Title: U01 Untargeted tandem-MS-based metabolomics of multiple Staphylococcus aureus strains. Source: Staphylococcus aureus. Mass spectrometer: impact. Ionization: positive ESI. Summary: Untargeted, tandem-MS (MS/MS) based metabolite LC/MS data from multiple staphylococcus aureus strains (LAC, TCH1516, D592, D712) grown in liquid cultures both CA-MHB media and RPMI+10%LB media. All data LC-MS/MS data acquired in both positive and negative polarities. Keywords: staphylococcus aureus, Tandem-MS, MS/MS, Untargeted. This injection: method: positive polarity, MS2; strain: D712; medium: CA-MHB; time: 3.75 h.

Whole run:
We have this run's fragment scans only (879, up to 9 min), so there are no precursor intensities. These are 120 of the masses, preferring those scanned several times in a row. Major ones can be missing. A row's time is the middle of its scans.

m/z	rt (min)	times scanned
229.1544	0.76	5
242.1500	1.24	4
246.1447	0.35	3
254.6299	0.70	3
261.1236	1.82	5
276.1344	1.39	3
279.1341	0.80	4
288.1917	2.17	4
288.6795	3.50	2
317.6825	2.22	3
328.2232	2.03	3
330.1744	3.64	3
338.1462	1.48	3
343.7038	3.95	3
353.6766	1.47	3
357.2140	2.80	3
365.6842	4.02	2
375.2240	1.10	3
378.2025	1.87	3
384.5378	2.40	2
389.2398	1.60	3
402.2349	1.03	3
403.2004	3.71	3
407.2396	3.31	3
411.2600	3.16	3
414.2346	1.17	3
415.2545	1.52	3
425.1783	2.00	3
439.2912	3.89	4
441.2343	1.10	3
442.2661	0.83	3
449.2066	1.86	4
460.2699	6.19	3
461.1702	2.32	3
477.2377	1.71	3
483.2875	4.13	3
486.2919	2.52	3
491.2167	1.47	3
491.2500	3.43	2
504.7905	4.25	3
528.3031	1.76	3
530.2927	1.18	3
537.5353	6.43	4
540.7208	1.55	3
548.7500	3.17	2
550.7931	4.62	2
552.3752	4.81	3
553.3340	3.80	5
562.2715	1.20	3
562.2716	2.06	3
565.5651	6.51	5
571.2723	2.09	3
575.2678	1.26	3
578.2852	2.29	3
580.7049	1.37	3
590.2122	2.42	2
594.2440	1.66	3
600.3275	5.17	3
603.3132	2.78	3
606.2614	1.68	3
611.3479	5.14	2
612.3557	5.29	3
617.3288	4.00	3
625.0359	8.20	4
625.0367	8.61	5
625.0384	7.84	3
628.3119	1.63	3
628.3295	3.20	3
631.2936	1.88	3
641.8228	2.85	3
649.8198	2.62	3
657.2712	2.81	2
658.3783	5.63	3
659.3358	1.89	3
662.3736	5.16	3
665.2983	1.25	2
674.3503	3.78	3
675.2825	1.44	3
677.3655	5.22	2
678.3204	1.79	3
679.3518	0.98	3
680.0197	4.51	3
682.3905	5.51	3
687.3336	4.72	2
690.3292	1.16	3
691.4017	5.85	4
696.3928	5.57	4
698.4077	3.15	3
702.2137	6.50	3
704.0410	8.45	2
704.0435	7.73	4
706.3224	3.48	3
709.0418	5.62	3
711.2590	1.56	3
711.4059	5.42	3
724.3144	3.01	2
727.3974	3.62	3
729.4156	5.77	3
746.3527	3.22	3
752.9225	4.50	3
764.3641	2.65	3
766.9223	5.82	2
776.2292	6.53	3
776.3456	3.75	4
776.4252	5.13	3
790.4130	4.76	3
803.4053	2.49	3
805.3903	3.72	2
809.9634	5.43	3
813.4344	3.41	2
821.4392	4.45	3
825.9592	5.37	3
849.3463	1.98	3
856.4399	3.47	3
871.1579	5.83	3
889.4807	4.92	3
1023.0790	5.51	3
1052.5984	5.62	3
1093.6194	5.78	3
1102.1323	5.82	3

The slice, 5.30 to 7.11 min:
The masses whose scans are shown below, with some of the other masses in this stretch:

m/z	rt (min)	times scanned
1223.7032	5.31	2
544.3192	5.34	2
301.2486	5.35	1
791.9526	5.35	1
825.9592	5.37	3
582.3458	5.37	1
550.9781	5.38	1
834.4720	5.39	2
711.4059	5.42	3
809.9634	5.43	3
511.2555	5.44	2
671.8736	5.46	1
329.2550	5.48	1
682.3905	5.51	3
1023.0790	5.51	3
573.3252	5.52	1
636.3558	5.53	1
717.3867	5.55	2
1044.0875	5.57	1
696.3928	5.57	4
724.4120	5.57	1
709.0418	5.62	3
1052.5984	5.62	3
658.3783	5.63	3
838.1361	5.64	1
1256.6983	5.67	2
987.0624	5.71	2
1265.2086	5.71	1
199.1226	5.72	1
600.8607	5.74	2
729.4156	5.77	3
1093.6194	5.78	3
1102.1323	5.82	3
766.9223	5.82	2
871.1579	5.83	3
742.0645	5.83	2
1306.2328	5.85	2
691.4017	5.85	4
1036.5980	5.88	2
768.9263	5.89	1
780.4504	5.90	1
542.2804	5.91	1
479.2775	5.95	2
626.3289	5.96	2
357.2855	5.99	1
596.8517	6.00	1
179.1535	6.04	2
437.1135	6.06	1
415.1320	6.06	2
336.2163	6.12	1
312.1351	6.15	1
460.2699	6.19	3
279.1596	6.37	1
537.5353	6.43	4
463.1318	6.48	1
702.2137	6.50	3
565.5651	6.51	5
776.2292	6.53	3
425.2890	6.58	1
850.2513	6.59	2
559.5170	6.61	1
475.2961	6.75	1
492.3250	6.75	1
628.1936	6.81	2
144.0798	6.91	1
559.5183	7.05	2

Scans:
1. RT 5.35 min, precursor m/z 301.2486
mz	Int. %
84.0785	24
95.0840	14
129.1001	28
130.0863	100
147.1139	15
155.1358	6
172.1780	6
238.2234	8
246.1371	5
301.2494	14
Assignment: [M+H]+ of C16H32N2O3; best candidate, uncertain: Lys-C10:0, CCCCCCCCCC(=O)NC(CCCCN)C(=O)O. This scan alone may not settle the call.
Peak formulas, by exact mass: 95.0840 C7H11+ | 130.0863 C6H12NO2+ | 301.2494 C16H33N2O3+ precursor
Chance of each structure for C16H32N2O3 [M+H]+: Lys-C10:0, CCCCCCCCCC(=O)NC(CCCCN)C(=O)O, p=61% | not listed, p=39%

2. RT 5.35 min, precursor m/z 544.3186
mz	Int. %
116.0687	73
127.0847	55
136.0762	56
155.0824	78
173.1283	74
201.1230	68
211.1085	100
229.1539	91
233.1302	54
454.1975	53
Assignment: By mass alone: 136.0762 C8H10NO+, 116.0687 C5H10NO2+. Formula: undetermined. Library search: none.

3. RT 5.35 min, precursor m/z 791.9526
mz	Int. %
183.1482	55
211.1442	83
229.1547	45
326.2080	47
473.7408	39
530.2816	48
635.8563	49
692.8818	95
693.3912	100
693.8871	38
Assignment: Formula: undetermined. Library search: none.

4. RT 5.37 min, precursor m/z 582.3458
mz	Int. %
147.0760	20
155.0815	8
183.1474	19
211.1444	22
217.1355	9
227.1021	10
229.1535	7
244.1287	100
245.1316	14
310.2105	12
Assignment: Formula: undetermined. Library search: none.

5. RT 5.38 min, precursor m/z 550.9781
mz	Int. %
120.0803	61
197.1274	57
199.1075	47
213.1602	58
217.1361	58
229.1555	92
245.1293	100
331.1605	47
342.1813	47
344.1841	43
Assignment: By mass alone: 120.0803 C8H10N+. Formula: undetermined. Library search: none.

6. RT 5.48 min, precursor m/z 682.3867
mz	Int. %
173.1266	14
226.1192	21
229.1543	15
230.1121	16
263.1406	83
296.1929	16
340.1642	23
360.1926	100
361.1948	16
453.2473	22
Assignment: Formula: undetermined. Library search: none.

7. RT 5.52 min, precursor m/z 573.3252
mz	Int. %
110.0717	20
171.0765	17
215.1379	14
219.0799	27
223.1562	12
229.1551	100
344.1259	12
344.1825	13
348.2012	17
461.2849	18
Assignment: Ion formula probably C25H45N6O9+.
Peak formulas, by exact mass: 110.0717 C5H8N3+ | 171.0765 C7H11N2O3+ | 215.1379 C10H19N2O3+ | 219.0799 C16H11O+ | 229.1551 C11H21N2O3+ | 344.1825 C15H26N3O6+

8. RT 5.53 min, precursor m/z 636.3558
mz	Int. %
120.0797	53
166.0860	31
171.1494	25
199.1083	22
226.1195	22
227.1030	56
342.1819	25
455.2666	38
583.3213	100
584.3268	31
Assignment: By mass alone: 171.1494 C9H19N2O+. Formula: undetermined. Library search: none.

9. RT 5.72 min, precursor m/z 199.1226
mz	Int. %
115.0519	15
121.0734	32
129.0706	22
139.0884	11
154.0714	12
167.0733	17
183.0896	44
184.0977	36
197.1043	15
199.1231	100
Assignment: Likely formula C13H14N2 ([M+H]+, ion C13H15N2+). This scan alone may not settle the call.
Peak formulas, by exact mass: 129.0706 C10H9+ (C3H6N2 lost) | 183.0896 C12H11N2+ (CH4 lost) | 199.1231 C13H15N2+ precursor

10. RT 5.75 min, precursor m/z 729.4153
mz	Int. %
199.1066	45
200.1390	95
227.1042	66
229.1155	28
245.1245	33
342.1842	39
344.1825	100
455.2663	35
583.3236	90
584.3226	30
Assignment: Formula: undetermined. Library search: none.

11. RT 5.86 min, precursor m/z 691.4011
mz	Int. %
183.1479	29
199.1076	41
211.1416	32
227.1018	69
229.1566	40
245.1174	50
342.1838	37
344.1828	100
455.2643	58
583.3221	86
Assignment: Formula: undetermined. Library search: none.

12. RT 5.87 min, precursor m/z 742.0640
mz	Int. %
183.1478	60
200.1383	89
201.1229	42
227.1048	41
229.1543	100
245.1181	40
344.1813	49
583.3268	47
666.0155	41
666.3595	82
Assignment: Formula: undetermined. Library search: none.

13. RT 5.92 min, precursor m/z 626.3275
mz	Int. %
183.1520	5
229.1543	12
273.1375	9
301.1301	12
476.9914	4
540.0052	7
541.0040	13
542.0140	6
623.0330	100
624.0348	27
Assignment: Ion formula probably C31H44N7O7+. This scan alone may not settle the call. Much of the strong signal is not assigned to this ion.

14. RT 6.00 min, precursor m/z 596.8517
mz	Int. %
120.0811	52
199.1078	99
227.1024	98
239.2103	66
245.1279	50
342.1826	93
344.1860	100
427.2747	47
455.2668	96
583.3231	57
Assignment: By mass alone: 120.0811 C8H10N+. Formula: undetermined. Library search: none.

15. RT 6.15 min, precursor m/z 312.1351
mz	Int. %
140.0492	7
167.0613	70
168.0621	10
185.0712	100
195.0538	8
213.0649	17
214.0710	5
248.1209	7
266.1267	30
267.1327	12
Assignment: [M+H]+ of C17H17N3O3; best candidate, uncertain: CC(C)C(NC(=O)c1cc2c(cn1)[nH]c1ccccc12)C(=O)O.
Peak formulas, by exact mass: 140.0492 C10H6N+ | 185.0712 C11H9N2O+ | 195.0538 C12H7N2O+ | 213.0649 C12H9N2O2+ (C5H9NO lost) | 266.1267 C16H16N3O+ (CH2O2 lost)
Chance of each structure for C17H17N3O3 [M+H]+: CC(C)C(NC(=O)c1cc2c(cn1)[nH]c1ccccc12)C(=O)O, p=57% | CC(C)C(NC(=O)c1nccc2c1[nH]c1ccccc12)C(=O)O (in silico), p=5% | not listed, p=38%

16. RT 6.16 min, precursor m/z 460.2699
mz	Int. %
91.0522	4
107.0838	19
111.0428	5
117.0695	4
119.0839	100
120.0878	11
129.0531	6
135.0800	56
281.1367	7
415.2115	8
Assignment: Composition C26H38NO6+; not identified further. This scan alone may not settle the call.
Peak formulas, by exact mass: 107.0838 C8H11+ | 111.0428 C6H7O2+ | 119.0839 C9H11+ | 129.0531 C6H9O3+ | 135.0800 C9H11O+ | 281.1367 C15H21O5+ | 415.2115 C24H31O6+ (C2H7N lost)

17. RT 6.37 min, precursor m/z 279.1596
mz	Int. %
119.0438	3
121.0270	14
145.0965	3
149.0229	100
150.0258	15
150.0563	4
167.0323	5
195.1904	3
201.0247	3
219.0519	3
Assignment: Likely formula C16H22O4 ([M+H]+, ion C16H23O4+). Likely class: Benzene and substituted derivatives. This scan alone may not settle the call.
Peak formulas, by exact mass: 121.0270 C7H5O2+ | 149.0229 C8H5O3+ | 167.0323 C8H7O4+

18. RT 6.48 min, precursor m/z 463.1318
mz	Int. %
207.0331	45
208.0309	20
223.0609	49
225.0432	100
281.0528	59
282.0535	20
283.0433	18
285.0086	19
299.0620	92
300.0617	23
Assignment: Formula: undetermined. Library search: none.

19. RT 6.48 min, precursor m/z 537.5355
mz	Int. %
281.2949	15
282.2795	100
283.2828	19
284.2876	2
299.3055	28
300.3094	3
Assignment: [M+H]+ of C34H68N2O2; a weak lead is N-[2-(hexadecanoylamino)ethyl]hexadecanamide, CCCCCCCCCCCCCCCC(=O)NCCNC(=O)CCCCCCCCCCCCCCC or something close to it. Likely class: Fatty Acyls.
Peak formulas, by exact mass: 281.2949 C18H37N2+ | 282.2795 C18H36NO+ | 299.3055 C18H39N2O+

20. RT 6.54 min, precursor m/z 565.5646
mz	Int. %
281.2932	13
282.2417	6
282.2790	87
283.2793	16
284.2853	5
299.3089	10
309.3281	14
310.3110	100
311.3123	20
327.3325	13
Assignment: Likely N-[2-(hexadecanoylamino)ethyl]octadecanamide, CCCCCCCCCCCCCCCCCC(=O)NCCNC(=O)CCCCCCCCCCCCCCC or a close isomer (C36H72N2O2, [M+H]+). Likely class: Fatty Acyls.
Peak formulas, by exact mass: 281.2932 C18H37N2+ | 282.2417 C17H32NO2+ | 282.2790 C18H36NO+ | 310.3110 C20H40NO+ | 327.3325 C20H43N2O+

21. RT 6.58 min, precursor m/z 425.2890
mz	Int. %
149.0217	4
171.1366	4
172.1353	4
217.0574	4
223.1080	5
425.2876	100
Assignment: Ion formula probably C19H41N2O8+. This scan alone may not settle the call.
Peak formulas, by exact mass: 149.0217 C8H5O3+ | 171.1366 C10H19O2+ | 223.1080 C11H15N2O3+ | 425.2876 C19H41N2O8+ precursor
Chance of each structure for C19H40N2O8 [M+H]+: CC(C)(C)OC(=O)NCCOCCOCCOCCOCCOCCOCCN, p=33% | not listed, p=67%

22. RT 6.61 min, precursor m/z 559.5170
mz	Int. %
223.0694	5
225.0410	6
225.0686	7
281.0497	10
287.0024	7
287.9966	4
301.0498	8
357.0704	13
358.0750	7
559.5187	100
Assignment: Composition C34H68N2NaO2+; not identified further. Another ion of the same compound would help confirm this.

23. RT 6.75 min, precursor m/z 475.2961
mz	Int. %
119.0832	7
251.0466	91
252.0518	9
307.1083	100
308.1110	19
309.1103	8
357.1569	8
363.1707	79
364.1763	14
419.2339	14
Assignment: Likely formula C28H43O4P ([M+H]+, ion C28H44O4P+).
Peak formulas, by exact mass: 307.1083 C16H20O4P+ | 363.1707 C20H28O4P+ | 419.2339 C24H36O4P+ (C4H8 lost)

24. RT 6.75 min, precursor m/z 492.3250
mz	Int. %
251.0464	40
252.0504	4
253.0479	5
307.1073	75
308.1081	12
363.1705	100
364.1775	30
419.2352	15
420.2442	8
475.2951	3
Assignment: Appears at about the same time as scan 23, and together they fit one molecule, C28H43O4P, as [M+H]+ there and [M+NH4]+ here. That would make the ion C28H47NO4P+.
Peak formulas, by exact mass: 307.1073 C16H20O4P+ | 363.1705 C20H28O4P+ | 419.2352 C24H36O4P+ (C4H11N lost)

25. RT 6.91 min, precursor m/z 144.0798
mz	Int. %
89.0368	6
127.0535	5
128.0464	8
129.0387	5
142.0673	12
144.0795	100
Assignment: Ion formula probably C10H10N+.

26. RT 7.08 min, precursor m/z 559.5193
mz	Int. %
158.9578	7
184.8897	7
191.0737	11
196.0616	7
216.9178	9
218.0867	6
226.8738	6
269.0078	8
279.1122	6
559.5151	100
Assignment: Composition C34H68N2NaO2+; not identified further. Another ion of the same compound would help confirm this.

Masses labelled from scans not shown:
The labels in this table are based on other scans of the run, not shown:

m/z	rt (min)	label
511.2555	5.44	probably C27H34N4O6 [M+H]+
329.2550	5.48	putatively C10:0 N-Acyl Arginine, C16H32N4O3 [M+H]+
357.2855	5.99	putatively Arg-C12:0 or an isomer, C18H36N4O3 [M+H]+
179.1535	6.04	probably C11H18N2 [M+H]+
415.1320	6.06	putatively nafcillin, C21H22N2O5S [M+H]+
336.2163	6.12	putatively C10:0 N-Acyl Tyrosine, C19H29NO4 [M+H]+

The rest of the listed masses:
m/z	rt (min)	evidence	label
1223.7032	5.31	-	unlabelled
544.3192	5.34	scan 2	unlabelled
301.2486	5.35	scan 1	tentatively Lys-C10:0, C16H32N2O3 [M+H]+
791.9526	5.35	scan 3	unlabelled
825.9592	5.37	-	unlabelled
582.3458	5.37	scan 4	unlabelled
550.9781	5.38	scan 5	unlabelled
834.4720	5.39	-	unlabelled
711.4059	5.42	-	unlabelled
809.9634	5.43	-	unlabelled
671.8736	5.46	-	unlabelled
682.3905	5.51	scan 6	unlabelled
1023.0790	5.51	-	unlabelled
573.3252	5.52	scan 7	tentatively C25H45N6O9+
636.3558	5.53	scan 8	unlabelled
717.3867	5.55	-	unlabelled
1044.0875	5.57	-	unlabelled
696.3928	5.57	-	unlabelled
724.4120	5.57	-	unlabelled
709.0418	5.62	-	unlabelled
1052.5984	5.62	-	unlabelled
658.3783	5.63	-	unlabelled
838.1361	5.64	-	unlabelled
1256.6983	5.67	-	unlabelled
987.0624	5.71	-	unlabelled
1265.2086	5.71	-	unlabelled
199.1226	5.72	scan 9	probably C13H14N2 [M+H]+
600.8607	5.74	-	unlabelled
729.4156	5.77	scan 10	unlabelled
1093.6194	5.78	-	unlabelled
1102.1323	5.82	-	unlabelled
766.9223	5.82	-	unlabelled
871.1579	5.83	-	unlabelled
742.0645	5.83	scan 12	unlabelled
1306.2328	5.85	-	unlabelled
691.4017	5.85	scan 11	unlabelled
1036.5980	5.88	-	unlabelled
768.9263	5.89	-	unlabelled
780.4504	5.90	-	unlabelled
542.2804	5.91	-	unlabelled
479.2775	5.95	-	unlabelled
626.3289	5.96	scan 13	tentatively C31H44N7O7+ (the spectrum may be mixed)
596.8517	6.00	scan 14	unlabelled
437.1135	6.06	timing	probably [M+Na]+ of the molecule that gives 415.1320 (putatively nafcillin)
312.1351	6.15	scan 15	tentatively CC(C)C(NC(=O)c1cc2c(cn1)[nH]c1ccccc12)C(=O)O, C17H17N3O3 [M+H]+
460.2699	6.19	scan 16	probably C26H38NO6+
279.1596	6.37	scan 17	probably C16H22O4 [M+H]+
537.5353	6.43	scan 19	tentatively N-[2-(hexadecanoylamino)ethyl]hexadecanamide or an isomer, C34H68N2O2 [M+H]+, usually a lab contaminant
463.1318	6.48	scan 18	unlabelled
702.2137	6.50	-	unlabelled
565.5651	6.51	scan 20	likely N-[2-(hexadecanoylamino)ethyl]octadecanamide or an isomer, C36H72N2O2 [M+H]+, usually a lab contaminant
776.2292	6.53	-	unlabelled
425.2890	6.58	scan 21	tentatively C19H41N2O8+
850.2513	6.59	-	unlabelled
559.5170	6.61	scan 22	probably C34H68N2NaO2+
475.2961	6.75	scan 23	probably C28H43O4P [M+H]+
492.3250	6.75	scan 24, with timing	probably [M+NH4]+ of the molecule that gives 475.2961 (C28H43O4P)
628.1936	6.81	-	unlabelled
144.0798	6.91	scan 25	tentatively C10H10N+
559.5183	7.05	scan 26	probably C34H68N2NaO2+

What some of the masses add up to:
- At 6.06 min, 2 masses probably come from one molecule, putatively nafcillin (C21H22N2O5S): 415.1320 [M+H]+ and 437.1135 [M+Na]+.
- At 6.75 min, 2 masses probably come from one molecule, C28H43O4P: 475.2961 [M+H]+ and 492.3250 [M+NH4]+.